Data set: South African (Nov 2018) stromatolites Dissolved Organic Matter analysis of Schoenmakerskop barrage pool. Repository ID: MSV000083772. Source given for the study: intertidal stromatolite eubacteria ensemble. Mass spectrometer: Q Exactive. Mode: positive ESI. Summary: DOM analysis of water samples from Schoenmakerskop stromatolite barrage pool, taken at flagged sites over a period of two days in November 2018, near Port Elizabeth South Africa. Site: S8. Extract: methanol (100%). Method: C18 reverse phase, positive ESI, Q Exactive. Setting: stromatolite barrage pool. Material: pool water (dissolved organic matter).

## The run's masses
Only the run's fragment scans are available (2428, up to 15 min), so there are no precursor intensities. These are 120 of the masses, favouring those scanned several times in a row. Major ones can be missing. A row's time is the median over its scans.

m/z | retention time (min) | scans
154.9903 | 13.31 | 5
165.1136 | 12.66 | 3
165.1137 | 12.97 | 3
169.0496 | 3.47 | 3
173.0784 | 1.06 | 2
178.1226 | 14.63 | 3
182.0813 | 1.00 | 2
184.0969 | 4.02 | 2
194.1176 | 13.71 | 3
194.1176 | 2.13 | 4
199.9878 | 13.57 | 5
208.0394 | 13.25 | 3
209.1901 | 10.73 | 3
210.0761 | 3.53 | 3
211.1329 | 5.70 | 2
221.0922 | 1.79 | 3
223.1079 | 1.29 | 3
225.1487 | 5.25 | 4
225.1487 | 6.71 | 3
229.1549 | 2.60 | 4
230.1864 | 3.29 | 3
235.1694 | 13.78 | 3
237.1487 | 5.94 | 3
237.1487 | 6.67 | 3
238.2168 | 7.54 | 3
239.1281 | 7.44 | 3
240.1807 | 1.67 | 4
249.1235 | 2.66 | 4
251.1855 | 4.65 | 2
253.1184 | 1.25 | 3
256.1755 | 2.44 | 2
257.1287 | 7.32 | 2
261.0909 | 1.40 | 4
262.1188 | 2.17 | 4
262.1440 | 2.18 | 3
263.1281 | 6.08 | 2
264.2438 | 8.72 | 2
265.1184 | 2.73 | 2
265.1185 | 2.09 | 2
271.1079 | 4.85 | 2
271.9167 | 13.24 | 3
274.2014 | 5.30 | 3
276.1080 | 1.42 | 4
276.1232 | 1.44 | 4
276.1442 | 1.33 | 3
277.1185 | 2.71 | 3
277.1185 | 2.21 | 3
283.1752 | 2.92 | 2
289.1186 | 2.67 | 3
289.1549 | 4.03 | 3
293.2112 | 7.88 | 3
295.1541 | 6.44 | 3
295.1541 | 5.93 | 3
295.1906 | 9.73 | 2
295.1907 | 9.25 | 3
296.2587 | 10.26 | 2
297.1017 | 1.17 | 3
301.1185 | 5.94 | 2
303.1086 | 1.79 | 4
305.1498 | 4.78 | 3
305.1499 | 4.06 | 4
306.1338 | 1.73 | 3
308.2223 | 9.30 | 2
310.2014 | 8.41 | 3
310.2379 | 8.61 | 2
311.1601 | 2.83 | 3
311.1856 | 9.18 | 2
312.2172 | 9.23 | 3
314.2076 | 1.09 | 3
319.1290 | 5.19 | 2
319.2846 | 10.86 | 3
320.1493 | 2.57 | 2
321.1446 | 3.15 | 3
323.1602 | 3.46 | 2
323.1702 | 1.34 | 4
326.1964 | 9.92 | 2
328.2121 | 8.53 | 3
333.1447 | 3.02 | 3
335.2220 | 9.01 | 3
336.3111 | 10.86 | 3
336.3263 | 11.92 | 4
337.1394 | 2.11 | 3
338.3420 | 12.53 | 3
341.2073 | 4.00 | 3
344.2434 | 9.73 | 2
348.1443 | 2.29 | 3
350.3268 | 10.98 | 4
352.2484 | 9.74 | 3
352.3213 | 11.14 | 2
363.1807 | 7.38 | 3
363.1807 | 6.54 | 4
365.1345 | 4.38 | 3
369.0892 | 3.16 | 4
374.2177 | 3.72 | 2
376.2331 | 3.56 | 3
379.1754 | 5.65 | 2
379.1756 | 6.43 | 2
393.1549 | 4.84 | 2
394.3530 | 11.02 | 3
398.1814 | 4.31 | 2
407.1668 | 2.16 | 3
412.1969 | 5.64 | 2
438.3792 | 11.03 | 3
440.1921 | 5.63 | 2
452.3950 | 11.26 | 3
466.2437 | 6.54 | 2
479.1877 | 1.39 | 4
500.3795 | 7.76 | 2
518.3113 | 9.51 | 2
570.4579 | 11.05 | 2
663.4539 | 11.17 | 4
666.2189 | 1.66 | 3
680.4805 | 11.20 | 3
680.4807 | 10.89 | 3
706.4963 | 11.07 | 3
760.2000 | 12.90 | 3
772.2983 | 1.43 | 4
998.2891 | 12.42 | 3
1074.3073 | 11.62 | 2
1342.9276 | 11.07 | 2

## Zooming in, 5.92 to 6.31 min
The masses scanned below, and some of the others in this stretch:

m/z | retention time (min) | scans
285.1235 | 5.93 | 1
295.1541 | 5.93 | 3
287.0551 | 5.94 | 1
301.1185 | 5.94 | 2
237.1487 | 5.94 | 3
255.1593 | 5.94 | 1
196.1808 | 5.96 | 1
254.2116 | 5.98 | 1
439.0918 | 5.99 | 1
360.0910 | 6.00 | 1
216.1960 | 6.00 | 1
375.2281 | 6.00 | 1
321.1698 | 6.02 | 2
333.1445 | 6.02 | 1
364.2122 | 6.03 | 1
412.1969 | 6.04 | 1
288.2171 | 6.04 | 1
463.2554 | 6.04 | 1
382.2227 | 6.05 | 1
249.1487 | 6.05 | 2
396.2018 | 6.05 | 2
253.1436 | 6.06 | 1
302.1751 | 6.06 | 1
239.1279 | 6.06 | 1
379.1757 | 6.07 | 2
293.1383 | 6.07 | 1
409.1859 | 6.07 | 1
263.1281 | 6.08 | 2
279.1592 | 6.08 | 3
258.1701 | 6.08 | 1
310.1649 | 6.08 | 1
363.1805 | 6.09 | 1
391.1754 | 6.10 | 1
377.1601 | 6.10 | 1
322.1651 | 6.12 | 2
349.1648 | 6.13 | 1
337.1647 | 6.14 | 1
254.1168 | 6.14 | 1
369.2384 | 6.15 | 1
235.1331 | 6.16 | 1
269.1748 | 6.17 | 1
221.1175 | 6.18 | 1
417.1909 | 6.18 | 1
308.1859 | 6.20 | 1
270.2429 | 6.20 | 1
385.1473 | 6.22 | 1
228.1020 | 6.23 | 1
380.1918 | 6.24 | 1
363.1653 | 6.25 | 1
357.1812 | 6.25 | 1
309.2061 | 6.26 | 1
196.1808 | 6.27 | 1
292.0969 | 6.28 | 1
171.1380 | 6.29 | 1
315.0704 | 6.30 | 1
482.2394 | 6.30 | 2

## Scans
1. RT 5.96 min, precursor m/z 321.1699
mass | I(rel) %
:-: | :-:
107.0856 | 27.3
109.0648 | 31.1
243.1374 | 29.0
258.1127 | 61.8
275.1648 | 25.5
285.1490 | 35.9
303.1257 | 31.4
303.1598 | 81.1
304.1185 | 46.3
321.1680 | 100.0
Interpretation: Likely formula C18H24O5 ([M+H]+, ion C18H25O5+).
Assigned peaks: 107.0856 C8H11+; 109.0648 C7H9O+; 243.1374 C16H19O2+ (loss of C2H6O3); 275.1648 C17H23O3+ (loss of CH2O2); 285.1490 C18H21O3+ (loss of 2 H2O); 303.1598 C18H23O4+ (loss of H2O); 321.1680 C18H25O5+ precursor

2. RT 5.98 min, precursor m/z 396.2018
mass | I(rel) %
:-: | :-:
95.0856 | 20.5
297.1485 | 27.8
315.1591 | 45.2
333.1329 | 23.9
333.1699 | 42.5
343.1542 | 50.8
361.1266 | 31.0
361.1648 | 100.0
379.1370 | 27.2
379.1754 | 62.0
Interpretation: Likely formula C20H26O7 ([M+NH4]+, ion C20H30NO7+).
Assigned peaks: 95.0856 C7H11+; 297.1485 C19H21O3+; 315.1591 C19H23O4+; 333.1329 C18H21O6+; 333.1699 C19H25O5+ (loss of CH5NO2); 343.1542 C20H23O5+ (loss of 2 H2O + NH3); 361.1648 C20H25O6+ (loss of H2O + NH3); 379.1754 C20H27O7+ (loss of NH3)

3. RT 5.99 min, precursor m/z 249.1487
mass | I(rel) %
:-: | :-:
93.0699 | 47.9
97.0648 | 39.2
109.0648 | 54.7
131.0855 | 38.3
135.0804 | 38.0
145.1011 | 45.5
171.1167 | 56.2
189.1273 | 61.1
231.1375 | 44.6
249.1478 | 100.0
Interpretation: Composition C15H21O3+; not identified further.
Assigned peaks: 93.0699 C7H9+; 97.0648 C6H9O+; 109.0648 C7H9O+; 131.0855 C10H11+; 135.0804 C9H11O+; 145.1011 C11H13+; 171.1167 C13H15+ (loss of C2H6O3); 189.1273 C13H17O+ (loss of C2H4O2); 231.1375 C15H19O2+ (loss of H2O); 249.1478 C15H21O3+ precursor

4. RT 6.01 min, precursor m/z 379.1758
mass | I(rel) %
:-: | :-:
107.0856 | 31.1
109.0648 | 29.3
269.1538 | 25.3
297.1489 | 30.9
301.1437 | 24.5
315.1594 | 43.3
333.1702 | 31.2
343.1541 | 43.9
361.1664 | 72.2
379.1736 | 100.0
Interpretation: Appears at about the same time as scan 2, and the two masses fit one molecule, C20H26O7, as [M+NH4]+ there and [M+H]+ here. So this ion is probably C20H27O7+.
Assigned peaks: 107.0856 C8H11+; 109.0648 C7H9O+; 269.1538 C18H21O2+; 297.1489 C19H21O3+; 301.1437 C18H21O4+ (loss of C2H6O3); 315.1594 C19H23O4+ (loss of CH2O2 + H2O); 333.1702 C19H25O5+ (loss of CH2O2); 343.1541 C20H23O5+ (loss of 2 H2O); 379.1736 C20H27O7+ precursor

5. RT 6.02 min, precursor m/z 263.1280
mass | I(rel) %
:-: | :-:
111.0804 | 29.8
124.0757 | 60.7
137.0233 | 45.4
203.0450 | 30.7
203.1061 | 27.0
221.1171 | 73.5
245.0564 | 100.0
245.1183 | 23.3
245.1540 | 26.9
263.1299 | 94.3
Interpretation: Mass differences fit H2O to 245.1183, C2H2O to 221.1171, C2H4O2 to 203.1061. By mass alone: 124.0757 C7H10NO+, 111.0804 C7H11O+.

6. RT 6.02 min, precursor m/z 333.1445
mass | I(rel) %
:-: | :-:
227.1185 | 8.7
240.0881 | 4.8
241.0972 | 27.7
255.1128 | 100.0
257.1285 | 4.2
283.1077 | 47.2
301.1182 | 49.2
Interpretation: Likely formula C17H20N2O5 ([M+H]+, ion C17H21N2O5+).
Assigned peaks: 227.1185 C14H15N2O+; 241.0972 C14H13N2O2+ (loss of C3H8O3); 255.1128 C15H15N2O2+ (loss of C2H6O3); 257.1285 C15H17N2O2+ (loss of C2H4O3); 283.1077 C16H15N2O3+; 301.1182 C16H17N2O4+ (loss of CH4O)

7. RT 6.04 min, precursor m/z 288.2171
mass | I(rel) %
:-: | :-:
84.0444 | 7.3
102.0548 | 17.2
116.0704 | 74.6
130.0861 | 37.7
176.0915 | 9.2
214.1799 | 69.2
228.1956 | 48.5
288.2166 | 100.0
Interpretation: Composition C15H30NO4+; not identified further.
Assigned peaks: 84.0444 C4H6NO+; 102.0548 C4H8NO2+; 116.0704 C5H10NO2+; 130.0861 C6H12NO2+; 176.0915 C7H14NO4+; 214.1799 C12H24NO2+ (loss of C3H6O2); 228.1956 C13H26NO2+ (loss of C2H4O2); 288.2166 C15H30NO4+ precursor

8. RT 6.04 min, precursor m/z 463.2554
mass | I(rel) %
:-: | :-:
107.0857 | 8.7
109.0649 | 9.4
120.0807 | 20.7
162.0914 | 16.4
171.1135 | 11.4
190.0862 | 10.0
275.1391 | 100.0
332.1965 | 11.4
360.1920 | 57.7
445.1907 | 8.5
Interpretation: Likely formula C23H34N4O6 ([M+H]+, ion C23H35N4O6+).
Assigned peaks: 107.0857 C8H11+; 109.0649 C7H9O+; 120.0807 C8H10N+; 162.0914 C10H12NO+; 171.1135 C8H15N2O2+; 190.0862 C11H12NO2+; 275.1391 C15H19N2O3+; 332.1965 C18H26N3O3+; 360.1920 C19H26N3O4+

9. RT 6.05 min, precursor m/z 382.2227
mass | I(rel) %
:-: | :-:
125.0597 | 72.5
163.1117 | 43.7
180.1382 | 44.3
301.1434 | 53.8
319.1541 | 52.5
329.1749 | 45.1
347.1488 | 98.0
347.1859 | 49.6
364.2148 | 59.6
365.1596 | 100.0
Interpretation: Composition C20H32NO6+; not identified further.
Assigned peaks: 125.0597 C7H9O2+; 163.1117 C11H15O+; 180.1382 C11H18NO+; 301.1434 C18H21O4+; 319.1541 C18H23O5+; 329.1749 C20H25O4+ (loss of 2 H2O + NH3); 347.1859 C20H27O5+ (loss of H2O + NH3)

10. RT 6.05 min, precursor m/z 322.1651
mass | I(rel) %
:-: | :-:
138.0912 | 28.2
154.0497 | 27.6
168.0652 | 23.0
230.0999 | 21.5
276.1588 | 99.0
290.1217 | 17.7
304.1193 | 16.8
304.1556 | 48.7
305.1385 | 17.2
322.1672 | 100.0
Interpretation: Mass differences fit NH3 to 305.1385, CH2O2 to 276.1588. By mass alone: 168.0652 C8H10NO3+, 154.0497 C7H8NO3+, 138.0912 C8H12NO+.

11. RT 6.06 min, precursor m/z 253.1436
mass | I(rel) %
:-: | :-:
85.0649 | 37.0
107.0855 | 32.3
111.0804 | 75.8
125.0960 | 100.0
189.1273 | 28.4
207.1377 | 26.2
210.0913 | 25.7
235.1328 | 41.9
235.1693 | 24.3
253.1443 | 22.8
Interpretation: Composition C14H21O4+; not identified further.
Assigned peaks: 85.0649 C5H9O+; 107.0855 C8H11+; 111.0804 C7H11O+; 125.0960 C8H13O+; 189.1273 C13H17O+ (loss of CH2O2 + H2O); 207.1377 C13H19O2+ (loss of CH2O2); 235.1328 C14H19O3+ (loss of H2O); 253.1443 C14H21O4+ precursor

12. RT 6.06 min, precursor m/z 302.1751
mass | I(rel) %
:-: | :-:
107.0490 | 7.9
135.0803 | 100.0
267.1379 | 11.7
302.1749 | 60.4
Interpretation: Composition C18H24NO3+; not identified further.
Assigned peaks: 107.0490 C7H7O+; 135.0803 C9H11O+; 267.1379 C18H19O2+ (loss of H2O + NH3); 302.1749 C18H24NO3+ precursor

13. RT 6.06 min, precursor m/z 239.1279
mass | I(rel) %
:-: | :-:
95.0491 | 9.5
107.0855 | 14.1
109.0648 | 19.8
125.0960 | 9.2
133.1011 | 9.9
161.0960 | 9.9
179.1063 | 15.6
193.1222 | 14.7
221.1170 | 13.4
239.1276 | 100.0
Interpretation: Likely formula C13H18O4 ([M+H]+, ion C13H19O4+). A better scan would help confirm this.
Assigned peaks: 95.0491 C6H7O+; 107.0855 C8H11+; 109.0648 C7H9O+; 125.0960 C8H13O+; 161.0960 C11H13O+ (loss of C2H6O3); 179.1063 C11H15O2+ (loss of C2H4O2); 193.1222 C12H17O2+ (loss of CH2O2); 221.1170 C13H17O3+ (loss of H2O); 239.1276 C13H19O4+ precursor

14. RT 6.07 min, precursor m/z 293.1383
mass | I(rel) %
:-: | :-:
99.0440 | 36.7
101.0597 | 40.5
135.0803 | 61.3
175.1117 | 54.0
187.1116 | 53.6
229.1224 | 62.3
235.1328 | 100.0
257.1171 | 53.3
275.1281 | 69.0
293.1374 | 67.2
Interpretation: Composition C16H21O5+; not identified further.
Assigned peaks: 99.0440 C5H7O2+; 101.0597 C5H9O2+; 135.0803 C9H11O+; 175.1117 C12H15O+; 187.1116 C13H15O+; 229.1224 C15H17O2+ (loss of CH2O2 + H2O); 235.1328 C14H19O3+ (loss of C2H2O2); 257.1171 C16H17O3+ (loss of 2 H2O); 275.1281 C16H19O4+ (loss of H2O); 293.1374 C16H21O5+ precursor

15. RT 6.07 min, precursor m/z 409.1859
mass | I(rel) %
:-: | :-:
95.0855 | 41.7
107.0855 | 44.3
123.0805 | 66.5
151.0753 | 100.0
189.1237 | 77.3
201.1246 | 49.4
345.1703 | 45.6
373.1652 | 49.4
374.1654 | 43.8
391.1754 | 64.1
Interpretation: Likely formula C21H28O8 ([M+H]+, ion C21H29O8+).
Assigned peaks: 95.0855 C7H11+; 107.0855 C8H11+; 123.0805 C8H11O+; 151.0753 C9H11O2+; 345.1703 C20H25O5+ (loss of CH2O2 + H2O); 373.1652 C21H25O6+ (loss of 2 H2O); 391.1754 C21H27O7+ (loss of H2O)

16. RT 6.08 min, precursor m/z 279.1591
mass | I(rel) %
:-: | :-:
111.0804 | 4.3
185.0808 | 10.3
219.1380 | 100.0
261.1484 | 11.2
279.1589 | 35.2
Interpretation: Composition C16H23O4+; not identified further.
Assigned peaks: 111.0804 C7H11O+; 185.0808 C9H13O4+ (loss of C7H10); 219.1380 C14H19O2+ (loss of C2H4O2); 261.1484 C16H21O3+ (loss of H2O); 279.1589 C16H23O4+ precursor

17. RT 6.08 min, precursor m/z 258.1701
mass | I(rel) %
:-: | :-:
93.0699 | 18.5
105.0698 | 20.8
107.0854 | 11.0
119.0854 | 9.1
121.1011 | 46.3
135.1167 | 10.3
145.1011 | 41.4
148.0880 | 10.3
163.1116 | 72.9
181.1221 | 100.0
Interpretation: Composition C13H24NO4+; not identified further.
Assigned peaks: 93.0699 C7H9+; 105.0698 C8H9+; 107.0854 C8H11+; 119.0854 C9H11+; 135.1167 C10H15+; 145.1011 C11H13+; 148.0880 C10H12O+•; 163.1116 C11H15O+; 181.1221 C11H17O2+ (loss of C2H7NO2)

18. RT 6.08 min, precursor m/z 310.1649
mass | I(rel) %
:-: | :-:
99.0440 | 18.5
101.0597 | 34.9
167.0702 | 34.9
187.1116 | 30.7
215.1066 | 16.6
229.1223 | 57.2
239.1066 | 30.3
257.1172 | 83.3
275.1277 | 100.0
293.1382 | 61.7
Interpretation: Likely formula C16H20O5 ([M+NH4]+, ion C16H24NO5+).
Assigned peaks: 99.0440 C5H7O2+; 101.0597 C5H9O2+; 167.0702 C9H11O3+; 187.1116 C13H15O+; 215.1066 C14H15O2+; 229.1223 C15H17O2+; 239.1066 C16H15O2+; 257.1172 C16H17O3+ (loss of 2 H2O + NH3); 275.1277 C16H19O4+ (loss of H2O + NH3); 293.1382 C16H21O5+ (loss of NH3)

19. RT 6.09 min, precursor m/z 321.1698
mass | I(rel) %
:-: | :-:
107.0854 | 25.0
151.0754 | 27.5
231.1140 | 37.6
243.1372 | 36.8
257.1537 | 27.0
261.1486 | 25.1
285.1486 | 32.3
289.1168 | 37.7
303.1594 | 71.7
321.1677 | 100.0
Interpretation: Composition C18H25O5+; not identified further.
Assigned peaks: 107.0854 C8H11+; 151.0754 C9H11O2+; 243.1372 C16H19O2+ (loss of C2H6O3); 257.1537 C17H21O2+ (loss of CH2O2 + H2O); 261.1486 C16H21O3+ (loss of C2H4O2); 285.1486 C18H21O3+ (loss of 2 H2O); 303.1594 C18H23O4+ (loss of H2O); 321.1677 C18H25O5+ precursor

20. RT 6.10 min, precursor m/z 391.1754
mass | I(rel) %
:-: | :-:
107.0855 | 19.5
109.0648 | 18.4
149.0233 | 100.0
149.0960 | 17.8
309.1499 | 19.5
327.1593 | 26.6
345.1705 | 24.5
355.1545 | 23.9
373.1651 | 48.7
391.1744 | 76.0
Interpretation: Comes out with scan 15, and the two masses fit one molecule, C21H28O8, as [M+H]+ there and [M+H-H2O]+ here. The ion is then C21H27O7+.
Assigned peaks: 107.0855 C8H11+; 109.0648 C7H9O+; 149.0233 C8H5O3+; 149.0960 C10H13O+; 327.1593 C20H23O4+ (loss of CH2O2 + H2O); 345.1705 C20H25O5+ (loss of CH2O2); 355.1545 C21H23O5+ (loss of 2 H2O); 373.1651 C21H25O6+ (loss of H2O); 391.1744 C21H27O7+ precursor

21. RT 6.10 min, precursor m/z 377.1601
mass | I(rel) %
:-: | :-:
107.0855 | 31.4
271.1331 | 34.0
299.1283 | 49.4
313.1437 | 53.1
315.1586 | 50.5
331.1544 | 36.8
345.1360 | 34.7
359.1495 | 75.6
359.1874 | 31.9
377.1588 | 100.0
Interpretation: Composition C20H25O7+; not identified further.
Assigned peaks: 107.0855 C8H11+; 271.1331 C17H19O3+; 299.1283 C18H19O4+ (loss of C2H6O3); 313.1437 C19H21O4+ (loss of CH2O2 + H2O); 315.1586 C19H23O4+ (loss of CH2O3); 331.1544 C19H23O5+ (loss of CH2O2); 359.1495 C20H23O6+ (loss of H2O); 377.1588 C20H25O7+ precursor

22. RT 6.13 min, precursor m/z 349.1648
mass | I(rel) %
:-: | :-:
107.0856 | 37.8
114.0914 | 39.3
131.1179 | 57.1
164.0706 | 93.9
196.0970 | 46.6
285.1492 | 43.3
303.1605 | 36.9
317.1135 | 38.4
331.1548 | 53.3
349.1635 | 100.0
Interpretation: Likely formula C19H24O6 ([M+H]+, ion C19H25O6+).
Assigned peaks: 107.0856 C8H11+; 285.1492 C18H21O3+ (loss of CH2O2 + H2O); 331.1548 C19H23O5+ (loss of H2O); 349.1635 C19H25O6+ precursor

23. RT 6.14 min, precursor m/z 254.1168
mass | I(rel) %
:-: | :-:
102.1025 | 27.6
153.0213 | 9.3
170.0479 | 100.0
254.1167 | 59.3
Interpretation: C11H16ClN5, seen as [M+H]+. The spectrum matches Proguanil, CC(C)N=C(N)N=C(N)Nc1ccc(Cl)cc1 (MSI level 2).
Assigned peaks: 102.1025 C4H12N3+; 153.0213 C7H6ClN2+; 170.0479 C7H9ClN3+ (loss of C4H8N2); 254.1167 C11H17ClN5+ precursor

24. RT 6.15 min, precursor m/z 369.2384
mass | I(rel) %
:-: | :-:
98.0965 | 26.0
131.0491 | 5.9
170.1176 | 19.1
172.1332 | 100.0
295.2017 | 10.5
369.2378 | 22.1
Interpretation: [M+H]+ of C19H32N2O5; probably Perindopril, CCCC(NC(C)C(=O)N1C(C(=O)O)CC2CCCCC21)C(=O)OCC or a near isomer. Class: Carboxylic acids and derivatives.
Assigned peaks: 98.0965 C6H12N+; 131.0491 C9H7O+; 170.1176 C9H16NO2+; 172.1332 C9H18NO2+; 295.2017 C16H27N2O3+ (loss of C3H6O2); 369.2378 C19H33N2O5+ precursor

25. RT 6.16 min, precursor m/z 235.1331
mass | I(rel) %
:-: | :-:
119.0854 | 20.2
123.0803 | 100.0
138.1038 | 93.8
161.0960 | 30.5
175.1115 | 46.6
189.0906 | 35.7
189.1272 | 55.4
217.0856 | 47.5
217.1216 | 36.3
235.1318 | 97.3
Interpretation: Likely formula C14H18O3 ([M+H]+, ion C14H19O3+).
Assigned peaks: 119.0854 C9H11+; 123.0803 C8H11O+; 161.0960 C11H13O+ (loss of C3H6O2); 175.1115 C12H15O+ (loss of C2H4O2); 189.0906 C12H13O2+ (loss of C2H6O); 189.1272 C13H17O+ (loss of CH2O2); 217.1216 C14H17O2+ (loss of H2O); 235.1318 C14H19O3+ precursor

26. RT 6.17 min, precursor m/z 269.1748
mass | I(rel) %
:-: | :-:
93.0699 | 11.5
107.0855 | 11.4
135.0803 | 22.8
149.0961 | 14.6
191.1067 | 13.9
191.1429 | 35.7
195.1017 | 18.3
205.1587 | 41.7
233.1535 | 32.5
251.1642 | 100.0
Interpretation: Likely formula C15H24O4 ([M+H]+, ion C15H25O4+).
Assigned peaks: 93.0699 C7H9+; 107.0855 C8H11+; 135.0803 C9H11O+; 149.0961 C10H13O+; 191.1067 C12H15O2+; 191.1429 C13H19O+ (loss of C2H6O3); 195.1017 C11H15O3+ (loss of C4H10O); 205.1587 C14H21O+ (loss of CH2O2 + H2O); 233.1535 C15H21O2+ (loss of 2 H2O); 251.1642 C15H23O3+ (loss of H2O)

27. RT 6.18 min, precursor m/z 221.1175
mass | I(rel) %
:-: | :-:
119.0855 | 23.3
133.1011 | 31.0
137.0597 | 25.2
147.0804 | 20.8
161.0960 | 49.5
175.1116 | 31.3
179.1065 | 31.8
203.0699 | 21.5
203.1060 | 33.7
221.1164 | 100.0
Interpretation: Composition C13H17O3+; not identified further.
Assigned peaks: 119.0855 C9H11+; 137.0597 C8H9O2+ (loss of C5H8O); 147.0804 C10H11O+ (loss of C3H6O2); 161.0960 C11H13O+ (loss of C2H4O2); 175.1116 C12H15O+ (loss of CH2O2); 179.1065 C11H15O2+ (loss of C2H2O); 203.1060 C13H15O2+ (loss of H2O); 221.1164 C13H17O3+ precursor

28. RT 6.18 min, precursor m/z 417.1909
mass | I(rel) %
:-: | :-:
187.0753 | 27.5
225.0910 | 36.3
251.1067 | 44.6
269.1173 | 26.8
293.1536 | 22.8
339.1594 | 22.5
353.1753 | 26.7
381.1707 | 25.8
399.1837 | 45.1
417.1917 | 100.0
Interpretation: Composition C23H29O7+; not identified further.
Assigned peaks: 187.0753 C12H11O2+; 225.0910 C15H13O2+; 251.1067 C17H15O2+; 269.1173 C17H17O3+; 293.1536 C20H21O2+; 339.1594 C21H23O4+ (loss of C2H6O3); 353.1753 C22H25O4+ (loss of CH2O2 + H2O); 381.1707 C23H25O5+ (loss of 2 H2O); 417.1917 C23H29O7+ precursor

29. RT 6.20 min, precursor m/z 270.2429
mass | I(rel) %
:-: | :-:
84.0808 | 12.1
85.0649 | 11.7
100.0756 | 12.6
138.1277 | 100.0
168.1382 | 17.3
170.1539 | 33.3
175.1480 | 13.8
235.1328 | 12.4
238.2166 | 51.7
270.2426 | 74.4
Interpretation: Likely formula C16H31NO2 ([M+H]+, ion C16H32NO2+).
Assigned peaks: 84.0808 C5H10N+; 85.0649 C5H9O+; 100.0756 C5H10NO+; 138.1277 C9H16N+; 168.1382 C10H18NO+; 170.1539 C10H20NO+; 175.1480 C13H19+; 238.2166 C15H28NO+ (loss of CH4O); 270.2426 C16H32NO2+ precursor

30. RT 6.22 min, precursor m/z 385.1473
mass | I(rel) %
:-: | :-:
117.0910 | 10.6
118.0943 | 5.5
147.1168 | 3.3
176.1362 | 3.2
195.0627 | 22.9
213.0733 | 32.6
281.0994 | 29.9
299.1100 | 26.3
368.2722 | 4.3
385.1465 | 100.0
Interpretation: [M+Na]+ of C16H26O9; a weak lead is CC(O)CC(=O)OC(C)CC(=O)OC(C)CC(=O)OC(C)CC(=O)O or something close to it.
Assigned peaks: 117.0910 C6H13O2+; 147.1168 C11H15+; 195.0627 C8H12NaO4+; 213.0733 C8H14NaO5+; 281.0994 C12H18NaO6+; 299.1100 C12H20NaO7+ (loss of C4H6O2); 385.1465 C16H26NaO9+ precursor
Chance of each structure for C16H26O9 [M+Na]+: CC(O)CC(=O)OC(C)CC(=O)OC(C)CC(=O)OC(C)CC(=O)O 0.40; none of these 0.60

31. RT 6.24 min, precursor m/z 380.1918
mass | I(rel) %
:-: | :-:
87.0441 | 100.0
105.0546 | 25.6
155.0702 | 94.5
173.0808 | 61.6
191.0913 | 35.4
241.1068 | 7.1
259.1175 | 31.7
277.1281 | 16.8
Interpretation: Elutes with scan 30, and together they fit one molecule, C16H26O9, as [M+Na]+ there and [M+NH4]+ here. [M+NH4]+ of C16H26O9, probably CC(O)CC(=O)OC(C)CC(=O)OC(C)CC(=O)OC(C)CC(=O)O.
Assigned peaks: 87.0441 C4H7O2+; 105.0546 C4H9O3+; 155.0702 C8H11O3+; 173.0808 C8H13O4+; 191.0913 C8H15O5+; 259.1175 C12H19O6+; 277.1281 C12H21O7+
Chance of each structure for C16H26O9 [M+NH4]+: CC(O)CC(=O)OC(C)CC(=O)OC(C)CC(=O)OC(C)CC(=O)O 0.71; none of these 0.29

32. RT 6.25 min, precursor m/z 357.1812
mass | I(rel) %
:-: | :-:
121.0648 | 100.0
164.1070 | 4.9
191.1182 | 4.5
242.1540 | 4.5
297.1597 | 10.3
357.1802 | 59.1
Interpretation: Likely formula C20H24N2O4 ([M+H]+, ion C20H25N2O4+).
Assigned peaks: 121.0648 C8H9O+; 164.1070 C10H14NO+; 191.1182 C11H15N2O+; 242.1540 C16H20NO+; 297.1597 C18H21N2O2+ (loss of C2H4O2); 357.1802 C20H25N2O4+ precursor

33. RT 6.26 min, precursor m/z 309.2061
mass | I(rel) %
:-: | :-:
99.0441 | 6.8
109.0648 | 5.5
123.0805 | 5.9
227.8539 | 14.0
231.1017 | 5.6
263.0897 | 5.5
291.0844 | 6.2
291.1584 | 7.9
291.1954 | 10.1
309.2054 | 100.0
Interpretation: Tentative composition C18H29O4+.
Assigned peaks: 99.0441 C5H7O2+; 109.0648 C7H9O+; 123.0805 C8H11O+; 291.1954 C18H27O3+ (loss of H2O); 309.2054 C18H29O4+ precursor

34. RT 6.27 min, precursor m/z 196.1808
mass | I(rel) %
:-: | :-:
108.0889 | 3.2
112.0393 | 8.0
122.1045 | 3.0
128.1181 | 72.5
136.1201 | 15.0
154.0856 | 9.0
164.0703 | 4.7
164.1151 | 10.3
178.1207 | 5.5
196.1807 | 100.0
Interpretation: Mass differences fit C5H8 to 128.1181. By mass alone: 128.1181 C6H14N3+.

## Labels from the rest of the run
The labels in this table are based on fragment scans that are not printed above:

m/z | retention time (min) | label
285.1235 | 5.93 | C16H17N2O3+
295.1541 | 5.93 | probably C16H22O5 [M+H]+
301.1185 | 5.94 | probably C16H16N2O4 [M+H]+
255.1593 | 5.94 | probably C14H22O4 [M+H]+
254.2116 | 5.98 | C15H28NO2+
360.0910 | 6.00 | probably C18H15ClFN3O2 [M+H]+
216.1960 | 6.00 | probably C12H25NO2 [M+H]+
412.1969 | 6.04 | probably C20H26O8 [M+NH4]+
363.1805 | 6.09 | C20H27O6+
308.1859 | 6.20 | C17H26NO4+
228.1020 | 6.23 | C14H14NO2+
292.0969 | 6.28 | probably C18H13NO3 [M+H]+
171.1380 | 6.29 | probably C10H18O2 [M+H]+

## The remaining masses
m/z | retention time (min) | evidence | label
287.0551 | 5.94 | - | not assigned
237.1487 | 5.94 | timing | probably [M+H-H2O]+ of the molecule that gives 255.1593 (C14H22O4)
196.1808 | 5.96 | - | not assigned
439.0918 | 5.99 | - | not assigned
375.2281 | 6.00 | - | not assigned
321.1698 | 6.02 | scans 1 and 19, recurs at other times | probably C18H24O5 [M+H]+ (perhaps background, or a peak's tail)
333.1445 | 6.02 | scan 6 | probably C17H20N2O5 [M+H]+
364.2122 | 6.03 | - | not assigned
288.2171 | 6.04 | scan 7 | C15H30NO4+
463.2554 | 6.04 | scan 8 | probably C23H34N4O6 [M+H]+
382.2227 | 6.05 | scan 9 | C20H32NO6+
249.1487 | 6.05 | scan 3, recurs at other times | C15H21O3+ (perhaps background, or a peak's tail)
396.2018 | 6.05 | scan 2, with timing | probably [M+NH4]+ of the molecule that gives 379.1757 (C20H26O7)
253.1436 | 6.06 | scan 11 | C14H21O4+
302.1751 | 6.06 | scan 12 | C18H24NO3+
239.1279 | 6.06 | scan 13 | probably C13H18O4 [M+H]+
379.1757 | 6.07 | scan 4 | probably C20H26O7 [M+H]+
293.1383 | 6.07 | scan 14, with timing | probably [M+H]+ of the molecule that gives 310.1649 (C16H20O5)
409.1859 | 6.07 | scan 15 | probably C21H28O8 [M+H]+
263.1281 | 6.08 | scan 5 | not assigned
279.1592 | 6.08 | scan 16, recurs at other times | C16H23O4+ (perhaps background, or a peak's tail)
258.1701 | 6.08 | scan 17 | C13H24NO4+
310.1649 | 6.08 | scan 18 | probably C16H20O5 [M+NH4]+
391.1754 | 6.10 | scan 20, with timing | probably [M+H-H2O]+ of the molecule that gives 409.1859 (C21H28O8)
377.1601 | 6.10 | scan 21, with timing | probably [M+H-H2O]+ of the molecule that gives 412.1969 (C20H26O8)
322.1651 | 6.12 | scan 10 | not assigned
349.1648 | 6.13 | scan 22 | probably C19H24O6 [M+H]+
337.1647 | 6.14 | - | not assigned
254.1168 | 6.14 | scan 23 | putatively Proguanil, C11H16ClN5 [M+H]+
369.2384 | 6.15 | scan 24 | likely Perindopril or an isomer, C19H32N2O5 [M+H]+
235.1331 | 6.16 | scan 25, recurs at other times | probably C14H18O3 [M+H]+ (perhaps background, or a peak's tail)
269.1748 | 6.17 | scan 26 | probably C15H24O4 [M+H]+
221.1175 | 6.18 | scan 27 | C13H17O3+
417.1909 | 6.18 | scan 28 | C23H29O7+
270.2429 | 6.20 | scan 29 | probably C16H31NO2 [M+H]+
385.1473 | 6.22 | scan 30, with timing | probably [M+Na]+ of the molecule that gives 380.1918 (C16H26O9)
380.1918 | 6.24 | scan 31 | likely CC(O)CC(=O)OC(C)CC(=O)OC(C)CC(=O)OC(C)CC(=O)O, C16H26O9 [M+NH4]+
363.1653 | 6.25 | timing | probably [M+H]+ of the molecule that gives 380.1918 (C16H26O9)
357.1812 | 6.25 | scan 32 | probably C20H24N2O4 [M+H]+
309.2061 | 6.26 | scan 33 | tentatively C18H29O4+
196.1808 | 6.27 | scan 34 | not assigned
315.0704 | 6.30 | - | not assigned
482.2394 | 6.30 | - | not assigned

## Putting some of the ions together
- At 5.94 min, 2 masses probably come from one molecule, C14H22O4: 255.1593 [M+H]+ and 237.1487 [M+H-H2O]+.
- At 6.04 min, 2 masses probably come from one molecule, C20H26O8: 412.1969 [M+NH4]+ and 377.1601 [M+H-H2O]+.
- At 6.07 min, 2 masses probably come from one molecule, C20H26O7: 379.1757 [M+H]+ and 396.2018 [M+NH4]+.
- At 6.07 min, 2 masses probably come from one molecule, C21H28O8: 409.1859 [M+H]+ and 391.1754 [M+H-H2O]+.
- At 6.08 min, 2 masses probably come from one molecule, C16H20O5: 310.1649 [M+NH4]+ and 293.1383 [M+H]+.
- At 6.24 min, 3 masses probably come from one molecule, likely CC(O)CC(=O)OC(C)CC(=O)OC(C)CC(=O)OC(C)CC(=O)O (C16H26O9): 380.1918 [M+NH4]+, 363.1653 [M+H]+ and 385.1473 [M+Na]+.